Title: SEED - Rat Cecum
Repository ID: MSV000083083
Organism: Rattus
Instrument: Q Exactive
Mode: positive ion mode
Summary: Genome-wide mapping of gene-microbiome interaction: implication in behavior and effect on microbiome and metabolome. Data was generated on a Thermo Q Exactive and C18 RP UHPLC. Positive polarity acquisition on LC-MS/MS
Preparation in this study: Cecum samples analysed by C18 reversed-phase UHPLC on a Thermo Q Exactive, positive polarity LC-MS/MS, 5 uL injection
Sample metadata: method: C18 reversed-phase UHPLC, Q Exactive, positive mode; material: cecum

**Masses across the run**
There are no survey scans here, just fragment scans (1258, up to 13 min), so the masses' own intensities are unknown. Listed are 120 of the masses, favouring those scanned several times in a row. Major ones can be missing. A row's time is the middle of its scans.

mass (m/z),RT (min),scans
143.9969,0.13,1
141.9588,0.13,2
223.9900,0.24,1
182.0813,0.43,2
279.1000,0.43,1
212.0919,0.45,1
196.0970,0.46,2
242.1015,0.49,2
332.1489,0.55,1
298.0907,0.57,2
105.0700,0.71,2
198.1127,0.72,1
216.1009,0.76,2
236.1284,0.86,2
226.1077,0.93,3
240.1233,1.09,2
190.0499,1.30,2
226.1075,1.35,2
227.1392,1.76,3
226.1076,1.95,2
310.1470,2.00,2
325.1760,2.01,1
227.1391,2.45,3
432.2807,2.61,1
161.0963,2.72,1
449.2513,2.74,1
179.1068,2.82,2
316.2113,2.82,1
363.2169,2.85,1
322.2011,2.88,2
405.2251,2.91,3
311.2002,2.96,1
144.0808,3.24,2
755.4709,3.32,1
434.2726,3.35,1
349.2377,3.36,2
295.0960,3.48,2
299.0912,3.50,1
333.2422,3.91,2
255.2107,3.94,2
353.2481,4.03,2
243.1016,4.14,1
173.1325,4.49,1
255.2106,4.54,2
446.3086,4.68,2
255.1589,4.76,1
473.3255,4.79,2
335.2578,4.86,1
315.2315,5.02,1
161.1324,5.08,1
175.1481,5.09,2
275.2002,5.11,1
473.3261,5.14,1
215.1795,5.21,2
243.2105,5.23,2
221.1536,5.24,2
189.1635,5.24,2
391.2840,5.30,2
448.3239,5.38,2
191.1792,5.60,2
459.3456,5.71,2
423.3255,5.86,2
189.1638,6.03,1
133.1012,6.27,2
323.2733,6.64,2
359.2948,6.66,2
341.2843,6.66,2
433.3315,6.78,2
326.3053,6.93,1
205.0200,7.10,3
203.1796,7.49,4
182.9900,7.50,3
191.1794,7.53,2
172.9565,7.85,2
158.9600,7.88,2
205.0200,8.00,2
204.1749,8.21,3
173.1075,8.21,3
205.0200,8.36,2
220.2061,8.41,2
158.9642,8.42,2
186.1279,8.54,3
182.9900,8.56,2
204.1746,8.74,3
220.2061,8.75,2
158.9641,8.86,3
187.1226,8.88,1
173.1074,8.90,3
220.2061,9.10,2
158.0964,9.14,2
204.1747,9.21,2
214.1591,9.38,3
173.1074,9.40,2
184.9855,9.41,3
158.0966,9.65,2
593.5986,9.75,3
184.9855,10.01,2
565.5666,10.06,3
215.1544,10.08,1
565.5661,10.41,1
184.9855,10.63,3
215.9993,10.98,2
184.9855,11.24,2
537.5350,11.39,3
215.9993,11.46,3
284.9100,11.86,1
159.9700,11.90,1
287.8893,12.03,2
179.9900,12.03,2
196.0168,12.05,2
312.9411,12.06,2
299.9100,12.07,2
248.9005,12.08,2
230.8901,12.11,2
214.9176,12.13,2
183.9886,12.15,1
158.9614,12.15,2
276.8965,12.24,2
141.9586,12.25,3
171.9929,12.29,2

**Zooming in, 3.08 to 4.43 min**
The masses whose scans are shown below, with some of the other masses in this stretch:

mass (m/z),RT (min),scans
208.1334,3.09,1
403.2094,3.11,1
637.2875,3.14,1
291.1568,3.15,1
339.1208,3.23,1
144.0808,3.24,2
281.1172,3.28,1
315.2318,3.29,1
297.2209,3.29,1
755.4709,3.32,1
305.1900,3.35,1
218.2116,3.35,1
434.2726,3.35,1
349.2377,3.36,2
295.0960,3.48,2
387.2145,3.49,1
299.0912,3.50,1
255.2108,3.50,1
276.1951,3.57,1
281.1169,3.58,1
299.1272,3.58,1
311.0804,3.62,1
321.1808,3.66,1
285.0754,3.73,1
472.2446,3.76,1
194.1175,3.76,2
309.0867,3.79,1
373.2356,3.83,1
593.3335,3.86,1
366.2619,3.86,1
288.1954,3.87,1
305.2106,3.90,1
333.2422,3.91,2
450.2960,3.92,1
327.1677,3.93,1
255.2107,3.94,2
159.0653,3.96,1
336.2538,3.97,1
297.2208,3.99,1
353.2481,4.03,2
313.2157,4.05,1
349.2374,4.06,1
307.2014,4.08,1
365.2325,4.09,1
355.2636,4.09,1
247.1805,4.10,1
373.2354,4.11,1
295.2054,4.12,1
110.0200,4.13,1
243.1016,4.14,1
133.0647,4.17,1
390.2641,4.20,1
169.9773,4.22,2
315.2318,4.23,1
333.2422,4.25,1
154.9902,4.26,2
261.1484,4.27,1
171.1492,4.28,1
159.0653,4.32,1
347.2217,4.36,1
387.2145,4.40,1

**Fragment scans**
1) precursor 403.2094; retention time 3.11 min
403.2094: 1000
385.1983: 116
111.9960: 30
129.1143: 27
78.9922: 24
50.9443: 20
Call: Ion formula C21H32NaO6+; adduct and structure open. Confidence 0.91.
Peaks: 403.2094 C21H32NaO6+ (precursor); 385.1983 C21H30NaO5+

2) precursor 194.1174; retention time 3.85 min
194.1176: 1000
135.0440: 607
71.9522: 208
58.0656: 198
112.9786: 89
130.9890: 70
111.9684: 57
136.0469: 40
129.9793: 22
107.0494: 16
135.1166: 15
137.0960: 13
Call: C11H16NO2+; most likely C11H16NO2 as [M]+. No structure assigned. Confidence 0.81.
Peaks: 194.1176 C11H16NO2+ (precursor); 135.0440 C8H7O2+; 58.0656 C3H8N+
Chance of each structure for C11H16NO2 [M]+: (4-carboxyphenyl)methyl-trimethylazanium, C[N+](C)(C)Cc1ccc(C(=O)O)cc1 0.48; (3-carboxyphenyl)methyl-trimethylazanium, C[N+](C)(C)Cc1cccc(C(=O)O)c1 0.03; not listed 0.49

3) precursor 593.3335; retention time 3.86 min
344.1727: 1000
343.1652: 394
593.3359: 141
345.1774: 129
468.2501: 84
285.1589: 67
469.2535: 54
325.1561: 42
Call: C33H45N4O6+; most likely C33H44N4O6 as [M+H]+. No structure assigned. Confidence 0.74. Likely class: Tetrapyrroles and derivatives.
Peaks: 593.3359 C33H45N4O6+ (precursor); 468.2501 C26H34N3O5+; 344.1727 C19H24N2O4+•; 343.1652 C19H23N2O4+; 325.1561 C19H21N2O3+; 285.1589 C17H21N2O2+
Chance of each structure for C33H44N4O6 [M+H]+: CCC1=C(C)C(Cc2[nH]c(C=C3N=C(CC4NC(=O)C(C)C4CC)C(C)=C3CCC(=O)O)c(CCC(=O)O)c2C)NC1=O (in silico) 0.16; not listed 0.84

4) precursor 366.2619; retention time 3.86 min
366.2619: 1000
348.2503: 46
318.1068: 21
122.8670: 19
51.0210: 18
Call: Tentative composition C19H37NNaO4+. Confidence 0.80.
Peaks: 366.2619 C19H37NNaO4+ (precursor); 348.2503 C19H35NNaO3+

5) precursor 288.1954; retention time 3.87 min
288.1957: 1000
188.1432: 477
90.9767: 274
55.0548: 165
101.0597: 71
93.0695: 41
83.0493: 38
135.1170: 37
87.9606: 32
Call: Tentative composition C18H26NO2+. This scan alone may not settle the call. Confidence 0.75.
Peaks: 288.1957 C18H26NO2+ (precursor); 188.1432 C13H18N+; 135.1170 C10H15+; 101.0597 C5H9O2+; 93.0695 C7H9+; 83.0493 C5H7O+; 55.0548 C4H7+

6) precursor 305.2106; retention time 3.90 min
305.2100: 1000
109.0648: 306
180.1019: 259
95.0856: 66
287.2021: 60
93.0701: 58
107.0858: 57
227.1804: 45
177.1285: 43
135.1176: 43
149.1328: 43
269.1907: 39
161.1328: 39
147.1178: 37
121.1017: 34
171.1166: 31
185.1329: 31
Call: C19H29O3+; most likely C19H28O3 as [M+H]+. No structure assigned. Confidence 0.80.
Peaks: 305.2100 C19H29O3+ (precursor); 269.1907 C19H25O+; 227.1804 C17H23+; 185.1329 C14H17+; 171.1166 C13H15+; 161.1328 C12H17+; 149.1328 C11H17+; 147.1178 C11H15+; 135.1176 C10H15+; 121.1017 C9H13+; 109.0648 C7H9O+; 107.0858 C8H11+; 95.0856 C7H11+; 93.0701 C7H9+
Chance of each structure for C19H28O3 [M+H]+: CC12CCC(=O)C=C1CCC1C2CCC2(C)C1CCC2(O)O 0.07; CC1=CC(=O)CC2C1(C)CCC1CC(CC(=O)O)CCC12C 0.05; CC12CCC3C(CCC4=CC(=O)CCC43C)C1C(O)(O)CC2 0.03; not listed 0.85

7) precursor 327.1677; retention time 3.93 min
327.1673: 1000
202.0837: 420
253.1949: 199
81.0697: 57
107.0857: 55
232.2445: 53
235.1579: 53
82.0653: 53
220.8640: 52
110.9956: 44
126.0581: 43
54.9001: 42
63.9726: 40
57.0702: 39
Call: Tentative composition C17H24N2NaO3+. Confidence 0.72.
Peaks: 327.1673 C17H24N2NaO3+ (precursor); 235.1579 C14H21NO2+•; 202.0837 C10H13NNaO2+; 107.0857 C8H11+; 82.0653 C5H8N+; 81.0697 C6H9+; 57.0702 C4H9+

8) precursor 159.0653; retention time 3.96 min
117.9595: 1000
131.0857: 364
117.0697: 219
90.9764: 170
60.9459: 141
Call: Tentative composition C7H11O4+. This scan alone may not settle the call.

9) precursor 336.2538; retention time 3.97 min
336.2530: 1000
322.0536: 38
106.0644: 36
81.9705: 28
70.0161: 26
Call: C20H34NO3+; most likely C20H33NO3 as [M+H]+. No structure assigned.

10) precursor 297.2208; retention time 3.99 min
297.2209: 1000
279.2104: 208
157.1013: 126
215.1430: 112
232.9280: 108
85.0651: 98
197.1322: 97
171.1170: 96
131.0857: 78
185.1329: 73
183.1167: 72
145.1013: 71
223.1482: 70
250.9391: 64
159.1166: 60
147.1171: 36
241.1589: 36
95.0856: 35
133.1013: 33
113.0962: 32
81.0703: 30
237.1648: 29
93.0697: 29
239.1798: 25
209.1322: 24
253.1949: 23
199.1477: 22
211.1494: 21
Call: Tentative composition C21H29O+. This scan alone may not settle the call. Confidence 0.89.
Peaks: 297.2209 C21H29O+ (precursor); 279.2104 C21H27+; 253.1949 C19H25+; 241.1589 C17H21O+; 239.1798 C18H23+; 237.1648 C18H21+; 223.1482 C17H19+; 215.1430 C15H19O+; 209.1322 C16H17+; 199.1477 C15H19+; 197.1322 C15H17+; 185.1329 C14H17+; 183.1167 C14H15+; 171.1170 C13H15+; 159.1166 C12H15+; 157.1013 C12H13+; 147.1171 C11H15+; 145.1013 C11H13+; 133.1013 C10H13+; 131.0857 C10H11+; 113.0962 C7H13O+; 95.0856 C7H11+; 93.0697 C7H9+; 85.0651 C5H9O+; 81.0703 C6H9+

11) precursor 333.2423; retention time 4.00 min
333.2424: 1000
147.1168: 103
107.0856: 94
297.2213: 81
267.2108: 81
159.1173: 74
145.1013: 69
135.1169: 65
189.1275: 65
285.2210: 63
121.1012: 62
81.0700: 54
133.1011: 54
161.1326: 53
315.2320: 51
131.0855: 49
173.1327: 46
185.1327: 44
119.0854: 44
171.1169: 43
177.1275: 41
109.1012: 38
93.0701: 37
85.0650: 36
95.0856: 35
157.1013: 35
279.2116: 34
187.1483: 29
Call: Formula C21H32O3, ion [M+H]+. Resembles Alfaxalone (CC(=O)C1CCC2C3CCC4CC(O)CCC4(C)C3C(=O)CC12C) but not peak for peak; possibly an isomer. Class: Steroids and steroid derivatives.
Peaks: 333.2424 C21H33O3+ (precursor); 315.2320 C21H31O2+; 297.2213 C21H29O+; 279.2116 C21H27+; 185.1327 C14H17+; 173.1327 C13H17+; 171.1169 C13H15+; 159.1173 C12H15+; 157.1013 C12H13+; 147.1168 C11H15+; 145.1013 C11H13+; 135.1169 C10H15+; 133.1011 C10H13+; 131.0855 C10H11+; 121.1012 C9H13+; 119.0854 C9H11+; 109.1012 C8H13+; 107.0856 C8H11+; 95.0856 C7H11+; 93.0701 C7H9+; 85.0650 C5H9O+; 81.0700 C6H9+

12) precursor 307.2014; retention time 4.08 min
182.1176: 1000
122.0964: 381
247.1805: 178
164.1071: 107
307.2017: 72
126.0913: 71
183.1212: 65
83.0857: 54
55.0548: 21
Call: Tentative composition C17H27N2O3+. Confidence 0.51.
Peaks: 307.2017 C17H27N2O3+ (precursor); 247.1805 C15H23N2O+; 182.1176 C10H16NO2+; 164.1071 C10H14NO+; 126.0913 C7H12NO+; 122.0964 C8H12N+; 83.0857 C6H11+

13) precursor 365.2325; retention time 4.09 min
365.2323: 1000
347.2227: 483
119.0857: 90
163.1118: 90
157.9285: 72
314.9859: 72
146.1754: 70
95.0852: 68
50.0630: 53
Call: Tentative composition C21H33O5+. Confidence 0.75.
Peaks: 365.2323 C21H33O5+ (precursor); 347.2227 C21H31O4+; 163.1118 C11H15O+; 119.0857 C9H11+; 95.0852 C7H11+
Chance of each structure for C21H32O5 [M+H]+: CC1(C2CCC3(C)C(CCC34OCCO4)C2C=O)CC2CCC1C(O)O2 0.11; CCC(C)C(=O)C1=C(O)C(O)(C(=O)CCC(C)C)C(CC=C(C)C)C1=O 0.04; not listed 0.85

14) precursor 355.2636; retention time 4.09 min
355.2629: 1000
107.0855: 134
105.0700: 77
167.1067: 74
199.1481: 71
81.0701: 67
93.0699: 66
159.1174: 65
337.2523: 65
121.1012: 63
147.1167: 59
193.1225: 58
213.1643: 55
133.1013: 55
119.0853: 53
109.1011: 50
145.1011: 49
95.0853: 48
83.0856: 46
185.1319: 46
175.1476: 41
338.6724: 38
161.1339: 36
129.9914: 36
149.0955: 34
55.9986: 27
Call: Ion formula C24H35O2+; adduct and structure open. Confidence 1.00. Likely class: Steroids and steroid derivatives.
Peaks: 355.2629 C24H35O2+ (precursor); 337.2523 C24H33O+; 213.1643 C16H21+; 199.1481 C15H19+; 193.1225 C12H17O2+; 185.1319 C14H17+; 175.1476 C13H19+; 167.1067 C10H15O2+; 159.1174 C12H15+; 149.0955 C10H13O+; 147.1167 C11H15+; 145.1011 C11H13+; 133.1013 C10H13+; 121.1012 C9H13+; 119.0853 C9H11+; 109.1011 C8H13+; 107.0855 C8H11+; 105.0700 C8H9+; 95.0853 C7H11+; 93.0699 C7H9+; 83.0856 C6H11+; 81.0701 C6H9+

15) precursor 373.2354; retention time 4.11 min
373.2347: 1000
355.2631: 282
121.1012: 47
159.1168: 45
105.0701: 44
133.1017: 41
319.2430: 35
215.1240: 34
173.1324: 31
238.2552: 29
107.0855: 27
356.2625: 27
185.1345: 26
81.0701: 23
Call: Tentative composition C21H34NaO4+.

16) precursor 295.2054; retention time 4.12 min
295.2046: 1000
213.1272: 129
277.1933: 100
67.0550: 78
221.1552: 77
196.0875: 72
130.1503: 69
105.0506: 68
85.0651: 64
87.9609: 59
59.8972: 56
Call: Ion formula C21H27O+; adduct and structure open. This scan alone may not settle the call.

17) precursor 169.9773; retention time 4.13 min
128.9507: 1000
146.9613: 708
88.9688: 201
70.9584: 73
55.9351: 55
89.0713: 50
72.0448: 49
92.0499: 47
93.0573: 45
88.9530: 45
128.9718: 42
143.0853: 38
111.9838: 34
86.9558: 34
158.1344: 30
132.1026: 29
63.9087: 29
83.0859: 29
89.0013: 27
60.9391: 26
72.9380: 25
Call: Reads as inorganic or metal-containing ion. Confidence 0.80.

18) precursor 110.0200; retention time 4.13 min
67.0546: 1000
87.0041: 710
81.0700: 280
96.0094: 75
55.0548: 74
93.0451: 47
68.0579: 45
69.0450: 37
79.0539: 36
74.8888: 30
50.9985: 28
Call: Reads as inorganic or metal-containing ion. This scan alone may not settle the call. Confidence 0.90.

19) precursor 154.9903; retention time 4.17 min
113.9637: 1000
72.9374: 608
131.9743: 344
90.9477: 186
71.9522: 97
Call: Reads as inorganic or metal-containing ion. Confidence 0.80.

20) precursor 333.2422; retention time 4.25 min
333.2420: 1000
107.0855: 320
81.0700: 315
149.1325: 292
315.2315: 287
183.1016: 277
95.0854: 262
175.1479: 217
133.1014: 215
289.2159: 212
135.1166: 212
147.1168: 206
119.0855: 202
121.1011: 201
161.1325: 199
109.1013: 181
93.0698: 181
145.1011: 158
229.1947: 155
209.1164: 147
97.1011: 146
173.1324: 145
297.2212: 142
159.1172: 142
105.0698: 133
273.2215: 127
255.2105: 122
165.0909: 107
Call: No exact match. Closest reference: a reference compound, CC(C=O)=CCCC(C)C1CCC(C)C12CC=C(C)C(O)C2 ([M+H-H2O]+ 287.2369), shifted by +46.0055 (+CH2O2). Ion formula C21H33O3+. The scaffold is a hypothesis.
Peaks: 333.2420 C21H33O3+ (precursor); 315.2315 C21H31O2+; 229.1947 C17H25+; 175.1479 C13H19+; 173.1324 C13H17+; 165.0909 C10H13O2+; 161.1325 C12H17+; 159.1172 C12H15+; 149.1325 C11H17+; 147.1168 C11H15+; 145.1011 C11H13+; 135.1166 C10H15+; 133.1014 C10H13+; 121.1011 C9H13+; 119.0855 C9H11+; 109.1013 C8H13+; 107.0855 C8H11+; 105.0698 C8H9+; 95.0854 C7H11+; 93.0698 C7H9+; 81.0700 C6H9+

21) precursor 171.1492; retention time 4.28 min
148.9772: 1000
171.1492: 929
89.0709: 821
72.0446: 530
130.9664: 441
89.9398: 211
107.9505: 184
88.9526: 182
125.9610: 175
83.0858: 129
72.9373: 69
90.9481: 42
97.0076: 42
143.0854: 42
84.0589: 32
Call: Tentative composition C9H19N2O+.

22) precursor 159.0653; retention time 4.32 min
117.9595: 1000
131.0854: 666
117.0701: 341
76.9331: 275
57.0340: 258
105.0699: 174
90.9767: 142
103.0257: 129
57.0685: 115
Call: Tentative composition C7H11O4+. This scan alone may not settle the call.

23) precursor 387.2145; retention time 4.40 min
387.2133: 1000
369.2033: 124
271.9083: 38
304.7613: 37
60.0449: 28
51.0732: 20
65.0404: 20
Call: Tentative composition C21H32NaO5+.

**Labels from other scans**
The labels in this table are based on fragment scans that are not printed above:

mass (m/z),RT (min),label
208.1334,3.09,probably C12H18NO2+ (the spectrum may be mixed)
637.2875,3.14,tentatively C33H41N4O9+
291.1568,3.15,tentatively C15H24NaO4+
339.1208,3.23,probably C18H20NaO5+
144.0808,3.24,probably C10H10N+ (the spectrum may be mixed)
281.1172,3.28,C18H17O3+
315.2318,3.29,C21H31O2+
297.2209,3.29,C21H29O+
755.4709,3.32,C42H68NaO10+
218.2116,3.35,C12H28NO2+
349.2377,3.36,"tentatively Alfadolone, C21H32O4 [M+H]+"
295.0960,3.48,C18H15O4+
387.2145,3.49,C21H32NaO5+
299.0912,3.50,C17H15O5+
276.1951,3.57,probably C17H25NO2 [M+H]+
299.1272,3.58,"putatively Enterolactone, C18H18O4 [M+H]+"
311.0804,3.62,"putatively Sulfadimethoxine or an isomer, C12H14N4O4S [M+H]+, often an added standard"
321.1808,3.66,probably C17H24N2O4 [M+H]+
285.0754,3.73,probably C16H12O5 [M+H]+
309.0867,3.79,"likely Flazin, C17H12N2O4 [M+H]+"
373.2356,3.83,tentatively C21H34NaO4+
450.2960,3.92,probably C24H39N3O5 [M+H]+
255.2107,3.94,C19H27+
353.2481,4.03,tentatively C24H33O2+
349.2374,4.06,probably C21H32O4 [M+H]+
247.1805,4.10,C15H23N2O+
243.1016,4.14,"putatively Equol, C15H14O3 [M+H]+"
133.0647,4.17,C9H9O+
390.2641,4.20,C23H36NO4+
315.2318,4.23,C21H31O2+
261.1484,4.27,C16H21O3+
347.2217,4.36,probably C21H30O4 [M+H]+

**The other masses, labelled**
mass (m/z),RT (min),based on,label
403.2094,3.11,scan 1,C21H32NaO6+
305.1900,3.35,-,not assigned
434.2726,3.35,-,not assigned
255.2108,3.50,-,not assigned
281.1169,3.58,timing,probably [M+H-H2O]+ of the molecule that gives 299.1272 (putatively Enterolactone)
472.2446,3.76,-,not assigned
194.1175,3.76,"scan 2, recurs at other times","probably C11H16NO2 [M]+ (perhaps background, or a peak's tail)"
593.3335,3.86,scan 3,probably C33H44N4O6 [M+H]+
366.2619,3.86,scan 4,tentatively C19H37NNaO4+
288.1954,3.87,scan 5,tentatively C18H26NO2+
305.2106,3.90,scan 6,probably C19H28O3 [M+H]+
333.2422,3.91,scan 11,"tentatively Alfaxalone or an isomer, C21H32O3 [M+H]+"
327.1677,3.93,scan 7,tentatively C17H24N2NaO3+
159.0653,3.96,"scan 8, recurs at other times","tentatively C7H11O4+ (perhaps background, or a peak's tail)"
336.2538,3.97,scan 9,probably C20H33NO3 [M+H]+
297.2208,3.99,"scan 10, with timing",probably [M+H-2H2O]+ of the molecule that gives 333.2422 (tentatively Alfaxalone or an isomer)
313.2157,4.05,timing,probably [M+H-2H2O]+ of the molecule that gives 349.2374 (C21H32O4)
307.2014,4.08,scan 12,tentatively C17H27N2O3+
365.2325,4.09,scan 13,tentatively C21H33O5+
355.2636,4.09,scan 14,C24H35O2+
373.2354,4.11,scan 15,tentatively C21H34NaO4+
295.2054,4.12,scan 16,probably C21H27O+
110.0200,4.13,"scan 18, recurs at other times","probably an inorganic or metal-containing ion (perhaps background, or a peak's tail)"
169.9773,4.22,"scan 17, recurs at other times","probably an inorganic or metal-containing ion (perhaps background, or a peak's tail)"
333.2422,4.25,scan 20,C21H33O3+
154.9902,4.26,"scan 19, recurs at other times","probably an inorganic or metal-containing ion (perhaps background, or a peak's tail)"
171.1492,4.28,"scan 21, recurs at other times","tentatively C9H19N2O+ (perhaps background, or a peak's tail)"
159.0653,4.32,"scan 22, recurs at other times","tentatively C7H11O4+ (perhaps background, or a peak's tail)"
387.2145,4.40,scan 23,tentatively C21H32NaO5+

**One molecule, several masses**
- At 3.58 min, 2 masses probably come from one molecule, putatively Enterolactone (C18H18O4): 299.1272 [M+H]+ and 281.1169 [M+H-H2O]+.
- At 3.91 min, 2 masses probably come from one molecule, tentatively Alfaxalone or an isomer (C21H32O3): 333.2422 [M+H]+ and 297.2208 [M+H-2H2O]+.
- At 4.06 min, 2 masses probably come from one molecule, C21H32O4: 349.2374 [M+H]+ and 313.2157 [M+H-2H2O]+.